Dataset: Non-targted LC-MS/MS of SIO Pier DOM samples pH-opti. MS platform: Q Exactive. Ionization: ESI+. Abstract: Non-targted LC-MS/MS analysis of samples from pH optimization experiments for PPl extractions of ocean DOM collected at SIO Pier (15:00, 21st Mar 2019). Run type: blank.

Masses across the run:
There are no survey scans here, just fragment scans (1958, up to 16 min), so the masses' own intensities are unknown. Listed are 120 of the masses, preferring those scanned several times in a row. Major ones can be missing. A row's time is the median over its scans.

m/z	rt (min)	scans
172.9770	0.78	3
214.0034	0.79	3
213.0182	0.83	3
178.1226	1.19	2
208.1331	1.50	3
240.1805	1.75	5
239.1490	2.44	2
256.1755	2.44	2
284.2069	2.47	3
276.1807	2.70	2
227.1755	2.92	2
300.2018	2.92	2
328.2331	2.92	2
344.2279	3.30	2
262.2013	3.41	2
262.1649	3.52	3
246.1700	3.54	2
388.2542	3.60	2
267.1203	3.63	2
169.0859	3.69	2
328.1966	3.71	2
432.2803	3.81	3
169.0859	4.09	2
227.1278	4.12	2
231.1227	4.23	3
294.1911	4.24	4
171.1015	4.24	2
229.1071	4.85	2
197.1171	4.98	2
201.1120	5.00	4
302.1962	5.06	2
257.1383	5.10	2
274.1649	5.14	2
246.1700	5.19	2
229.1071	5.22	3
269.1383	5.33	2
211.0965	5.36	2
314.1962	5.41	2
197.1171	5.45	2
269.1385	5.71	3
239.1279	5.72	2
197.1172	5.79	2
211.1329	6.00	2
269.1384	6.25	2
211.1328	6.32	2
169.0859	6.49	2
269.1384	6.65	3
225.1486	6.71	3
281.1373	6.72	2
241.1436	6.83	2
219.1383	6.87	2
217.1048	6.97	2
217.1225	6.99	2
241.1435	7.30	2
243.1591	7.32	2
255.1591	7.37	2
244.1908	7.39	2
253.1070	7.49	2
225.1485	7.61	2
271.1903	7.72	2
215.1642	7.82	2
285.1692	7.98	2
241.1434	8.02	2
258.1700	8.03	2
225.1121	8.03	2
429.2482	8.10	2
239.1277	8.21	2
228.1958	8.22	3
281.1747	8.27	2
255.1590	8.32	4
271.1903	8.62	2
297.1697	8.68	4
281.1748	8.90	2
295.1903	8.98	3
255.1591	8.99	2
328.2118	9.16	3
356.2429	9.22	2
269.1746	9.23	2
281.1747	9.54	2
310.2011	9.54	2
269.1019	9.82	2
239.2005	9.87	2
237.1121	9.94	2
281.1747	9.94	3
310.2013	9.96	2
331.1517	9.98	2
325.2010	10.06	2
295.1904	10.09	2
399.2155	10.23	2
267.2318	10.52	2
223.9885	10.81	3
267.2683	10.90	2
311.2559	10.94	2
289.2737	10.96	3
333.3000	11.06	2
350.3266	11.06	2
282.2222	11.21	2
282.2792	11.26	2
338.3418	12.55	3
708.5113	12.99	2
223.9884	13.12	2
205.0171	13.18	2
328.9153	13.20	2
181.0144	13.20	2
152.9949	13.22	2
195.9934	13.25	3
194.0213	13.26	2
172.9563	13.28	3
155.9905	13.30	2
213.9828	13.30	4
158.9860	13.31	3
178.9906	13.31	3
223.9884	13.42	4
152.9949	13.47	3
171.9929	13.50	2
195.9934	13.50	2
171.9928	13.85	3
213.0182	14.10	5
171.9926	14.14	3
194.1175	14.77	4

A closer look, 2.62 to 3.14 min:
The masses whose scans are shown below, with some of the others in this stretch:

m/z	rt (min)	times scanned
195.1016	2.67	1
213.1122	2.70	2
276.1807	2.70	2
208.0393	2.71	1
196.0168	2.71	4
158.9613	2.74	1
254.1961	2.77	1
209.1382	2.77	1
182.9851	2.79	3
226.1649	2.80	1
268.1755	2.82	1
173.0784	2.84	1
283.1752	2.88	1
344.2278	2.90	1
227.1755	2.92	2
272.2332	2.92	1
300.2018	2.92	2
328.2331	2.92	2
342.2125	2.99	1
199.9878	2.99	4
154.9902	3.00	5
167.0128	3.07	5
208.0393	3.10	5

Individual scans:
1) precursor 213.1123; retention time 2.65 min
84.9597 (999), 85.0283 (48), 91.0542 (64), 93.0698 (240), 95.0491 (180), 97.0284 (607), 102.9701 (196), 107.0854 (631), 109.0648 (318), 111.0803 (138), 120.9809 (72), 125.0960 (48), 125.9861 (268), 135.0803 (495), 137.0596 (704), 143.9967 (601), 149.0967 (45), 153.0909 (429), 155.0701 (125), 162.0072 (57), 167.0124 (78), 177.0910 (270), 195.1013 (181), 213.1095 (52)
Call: C11H17O4+; most likely C11H16O4 as [M+H]+. No structure assigned.
Fragment ions:
  85.0283 = C4H5O2+
  91.0542 = C7H7+
  93.0698 = C7H9+
  95.0491 = C6H7O+
  97.0284 = C5H5O2+
  107.0854 = C8H11+
  109.0648 = C7H9O+
  111.0803 = C7H11O+
  125.0960 = C8H13O+ (loss of C3H4O3)
  135.0803 = C9H11O+ (loss of C2H6O3)
  137.0596 = C8H9O2+ (loss of C3H8O2)
  149.0967 = C10H13O+ (loss of CH2O2 + H2O)
  153.0909 = C9H13O2+ (loss of C2H4O2)
  155.0701 = C8H11O3+ (loss of C3H6O)
  177.0910 = C11H13O2+ (loss of 2 H2O)
  195.1013 = C11H15O3+ (loss of H2O)
  213.1095 = C11H17O4+ precursor

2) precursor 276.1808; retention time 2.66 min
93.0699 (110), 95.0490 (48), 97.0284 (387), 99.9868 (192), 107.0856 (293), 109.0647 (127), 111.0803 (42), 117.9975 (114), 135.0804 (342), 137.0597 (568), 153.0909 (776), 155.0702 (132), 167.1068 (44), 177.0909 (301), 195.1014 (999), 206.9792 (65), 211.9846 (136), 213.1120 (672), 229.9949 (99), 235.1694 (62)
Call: Formula candidates: C13H26NO5+, score 0.18. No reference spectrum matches.

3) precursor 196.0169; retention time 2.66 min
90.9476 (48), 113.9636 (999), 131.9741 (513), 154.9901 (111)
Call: Likely inorganic or metal-containing ion.

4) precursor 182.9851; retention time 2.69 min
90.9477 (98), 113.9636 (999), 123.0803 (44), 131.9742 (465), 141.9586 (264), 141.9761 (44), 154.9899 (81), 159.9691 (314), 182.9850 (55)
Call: Likely iron adduct ion: FeC5H7N2O2+. This scan alone may not settle the call.

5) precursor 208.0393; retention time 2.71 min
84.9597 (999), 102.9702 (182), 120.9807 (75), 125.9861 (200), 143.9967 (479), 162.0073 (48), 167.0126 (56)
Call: Likely calcium adduct ion: CaC7H10N3O2+.

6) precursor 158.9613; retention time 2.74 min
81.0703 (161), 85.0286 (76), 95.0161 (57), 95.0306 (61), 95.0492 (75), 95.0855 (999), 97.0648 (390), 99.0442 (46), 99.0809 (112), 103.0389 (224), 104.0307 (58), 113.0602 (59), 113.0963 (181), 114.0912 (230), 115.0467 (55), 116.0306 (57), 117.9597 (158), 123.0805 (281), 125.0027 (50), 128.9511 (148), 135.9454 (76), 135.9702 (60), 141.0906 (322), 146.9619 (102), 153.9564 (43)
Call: Neutral losses: CH2O to 128.9511. No confident formula. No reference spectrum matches.

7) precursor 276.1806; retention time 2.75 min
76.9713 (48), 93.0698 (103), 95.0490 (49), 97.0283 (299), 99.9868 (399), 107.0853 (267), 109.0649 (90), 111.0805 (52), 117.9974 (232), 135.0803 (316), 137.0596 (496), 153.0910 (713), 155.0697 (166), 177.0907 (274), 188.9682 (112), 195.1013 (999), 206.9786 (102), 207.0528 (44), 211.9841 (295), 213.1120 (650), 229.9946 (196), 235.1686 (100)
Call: Ion formula probably C13H26NO5+. The call may need more than this one scan.
Fragment ions:
  93.0698 = C7H9+
  95.0490 = C6H7O+
  97.0283 = C5H5O2+
  107.0853 = C8H11+
  109.0649 = C7H9O+
  111.0805 = C7H11O+
  135.0803 = C9H11O+
  137.0596 = C8H9O2+
  177.0907 = C11H13O2+
  195.1013 = C11H15O3+
  213.1120 = C11H17O4+

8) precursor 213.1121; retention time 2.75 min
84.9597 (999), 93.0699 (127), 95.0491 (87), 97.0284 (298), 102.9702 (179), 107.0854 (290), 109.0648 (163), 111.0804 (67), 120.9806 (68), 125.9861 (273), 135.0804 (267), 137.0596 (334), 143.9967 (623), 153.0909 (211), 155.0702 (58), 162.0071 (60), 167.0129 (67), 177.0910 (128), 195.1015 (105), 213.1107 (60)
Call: C11H17O4+; most likely C11H16O4 as [M+H]+. No structure assigned. Much of the strong signal is not assigned to this ion.

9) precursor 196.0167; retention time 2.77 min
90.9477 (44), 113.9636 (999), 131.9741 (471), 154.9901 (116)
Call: Likely inorganic or metal-containing ion.

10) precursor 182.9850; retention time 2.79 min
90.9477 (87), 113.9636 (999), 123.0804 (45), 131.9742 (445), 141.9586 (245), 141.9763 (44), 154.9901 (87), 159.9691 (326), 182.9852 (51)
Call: Likely inorganic or metal-containing ion.

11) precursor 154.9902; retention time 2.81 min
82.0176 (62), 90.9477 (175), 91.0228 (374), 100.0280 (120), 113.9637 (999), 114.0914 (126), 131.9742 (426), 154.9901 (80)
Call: Likely iron adduct ion: FeC4H7N2O+.

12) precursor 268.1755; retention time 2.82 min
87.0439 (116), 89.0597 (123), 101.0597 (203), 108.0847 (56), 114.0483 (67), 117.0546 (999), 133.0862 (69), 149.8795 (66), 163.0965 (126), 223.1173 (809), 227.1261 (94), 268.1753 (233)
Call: C11H26NO6+; most likely C11H22O6 as [M+NH4]+. No structure assigned. Class: Carboxylic acids and derivatives.
Fragment ions:
  87.0439 = C4H7O2+
  89.0597 = C4H9O2+
  101.0597 = C5H9O2+
  117.0546 = C5H9O3+
  133.0862 = C6H13O3+
  163.0965 = C7H15O4+
  223.1173 = C9H19O6+ (loss of C2H7N)
  268.1753 = C11H26NO6+ precursor

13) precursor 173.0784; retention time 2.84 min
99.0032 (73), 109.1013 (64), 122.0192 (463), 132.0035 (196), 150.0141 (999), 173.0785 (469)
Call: Ion formula probably C6H14NaO4+. The call may need more than this one scan. Much of the strong signal is not assigned to this ion.

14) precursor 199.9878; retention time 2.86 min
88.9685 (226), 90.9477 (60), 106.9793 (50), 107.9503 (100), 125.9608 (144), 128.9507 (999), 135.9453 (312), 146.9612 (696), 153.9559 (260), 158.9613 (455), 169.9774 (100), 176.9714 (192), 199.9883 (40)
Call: Likely inorganic or metal-containing ion.

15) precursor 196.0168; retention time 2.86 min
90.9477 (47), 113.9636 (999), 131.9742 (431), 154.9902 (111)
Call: Likely inorganic or metal-containing ion.

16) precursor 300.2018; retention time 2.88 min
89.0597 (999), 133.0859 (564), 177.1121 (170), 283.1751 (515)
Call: [M+NH4]+ of C12H26O7: Hexaethylene glycol, OCCOCCOCCOCCOCCOCCO. Class: Organooxygen compounds.
Structure candidates for C12H26O7 [M+NH4]+, most likely first:
  Hexaethylene glycol, OCCOCCOCCOCCOCCOCCO, p=0.95
  something else, p=0.05
Fragment ions:
  89.0597 = C4H9O2+
  133.0859 = C6H13O3+
  283.1751 = C12H27O7+ (loss of NH3)

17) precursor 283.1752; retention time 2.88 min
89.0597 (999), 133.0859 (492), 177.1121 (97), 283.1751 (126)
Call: Comes out with scan 16, and the two masses fit one molecule, C12H26O7, as [M+NH4]+ there and [M+H]+ here. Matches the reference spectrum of Hexaethylene glycol. Formula C12H26O7, ion [M+H]+, structure OCCOCCOCCOCCOCCOCCO. (Organooxygen compounds).
Fragment ions:
  89.0597 = C4H9O2+
  133.0859 = C6H13O3+
  177.1121 = C8H17O4+
  283.1751 = C12H27O7+ precursor

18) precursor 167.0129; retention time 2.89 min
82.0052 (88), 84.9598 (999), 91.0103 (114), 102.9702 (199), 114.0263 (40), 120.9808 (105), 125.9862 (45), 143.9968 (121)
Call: Likely inorganic or metal-containing ion.

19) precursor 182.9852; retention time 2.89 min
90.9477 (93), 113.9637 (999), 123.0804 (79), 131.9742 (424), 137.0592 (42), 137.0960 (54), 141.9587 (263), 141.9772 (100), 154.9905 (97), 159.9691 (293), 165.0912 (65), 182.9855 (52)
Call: Likely iron adduct ion: FeC5H7N2O2+.

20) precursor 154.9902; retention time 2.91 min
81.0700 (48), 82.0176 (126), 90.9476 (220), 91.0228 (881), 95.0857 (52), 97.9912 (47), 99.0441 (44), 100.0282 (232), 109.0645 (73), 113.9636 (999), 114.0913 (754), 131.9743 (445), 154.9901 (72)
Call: Likely iron adduct ion: FeC4H7N2O+. This scan alone may not settle the call.

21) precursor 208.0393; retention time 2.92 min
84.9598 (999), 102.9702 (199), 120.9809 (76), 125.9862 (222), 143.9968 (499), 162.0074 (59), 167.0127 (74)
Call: Likely calcium adduct ion: CaC7H10N3O2+.

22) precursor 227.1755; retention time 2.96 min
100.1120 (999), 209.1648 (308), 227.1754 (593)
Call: Composition C12H23N2O2+; not identified further.
Fragment ions:
  100.1120 = C6H14N+
  209.1648 = C12H21N2O+ (loss of H2O)
  227.1754 = C12H23N2O2+ precursor

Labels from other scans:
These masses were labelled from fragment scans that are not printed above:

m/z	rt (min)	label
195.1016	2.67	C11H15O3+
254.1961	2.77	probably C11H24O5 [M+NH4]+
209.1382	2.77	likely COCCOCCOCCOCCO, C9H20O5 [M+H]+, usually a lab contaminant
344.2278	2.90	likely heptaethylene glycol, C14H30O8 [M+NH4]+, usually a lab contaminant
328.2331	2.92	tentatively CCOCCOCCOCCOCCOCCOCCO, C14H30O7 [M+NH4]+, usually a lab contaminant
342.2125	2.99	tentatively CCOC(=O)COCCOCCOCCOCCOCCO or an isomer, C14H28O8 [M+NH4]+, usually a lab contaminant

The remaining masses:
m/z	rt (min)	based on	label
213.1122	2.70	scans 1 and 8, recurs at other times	probably C11H16O4 [M+H]+ (perhaps background, or a peak's tail)
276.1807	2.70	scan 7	tentatively C13H26NO5+
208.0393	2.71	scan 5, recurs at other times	probably a calcium adduct ion (perhaps background, or a peak's tail)
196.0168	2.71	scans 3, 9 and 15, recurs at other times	probably an inorganic or metal-containing ion (perhaps background, or a peak's tail)
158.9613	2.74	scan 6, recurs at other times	no label (perhaps background, or a peak's tail)
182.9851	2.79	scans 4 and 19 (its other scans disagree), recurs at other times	probably an iron adduct ion (perhaps background, or a peak's tail)
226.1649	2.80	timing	probably [M+NH4]+ of the molecule that gives 209.1382 (likely COCCOCCOCCOCCO), usually a lab contaminant
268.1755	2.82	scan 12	probably C11H22O6 [M+NH4]+
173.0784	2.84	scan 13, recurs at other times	tentatively C6H14NaO4+ (the spectrum may be mixed) (perhaps background, or a peak's tail)
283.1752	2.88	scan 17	putatively Hexaethylene glycol, C12H26O7 [M+H]+, usually a lab contaminant
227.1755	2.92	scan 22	C12H23N2O2+
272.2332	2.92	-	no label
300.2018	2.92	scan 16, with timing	probably [M+NH4]+ of the molecule that gives 283.1752 (putatively Hexaethylene glycol), usually a lab contaminant
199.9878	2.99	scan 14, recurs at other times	probably an inorganic or metal-containing ion (perhaps background, or a peak's tail)
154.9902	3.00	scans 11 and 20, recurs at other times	probably an iron adduct ion (perhaps background, or a peak's tail)
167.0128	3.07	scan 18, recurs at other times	probably an inorganic or metal-containing ion (perhaps background, or a peak's tail)
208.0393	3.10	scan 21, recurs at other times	probably a calcium adduct ion (perhaps background, or a peak's tail)

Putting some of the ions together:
- At 2.77 min, 2 masses probably come from one molecule, likely COCCOCCOCCOCCO (C9H20O5), usually a lab contaminant: 209.1382 [M+H]+ and 226.1649 [M+NH4]+.
- At 2.88 min, 2 masses probably come from one molecule, putatively Hexaethylene glycol (C12H26O7), usually a lab contaminant: 283.1752 [M+H]+ and 300.2018 [M+NH4]+.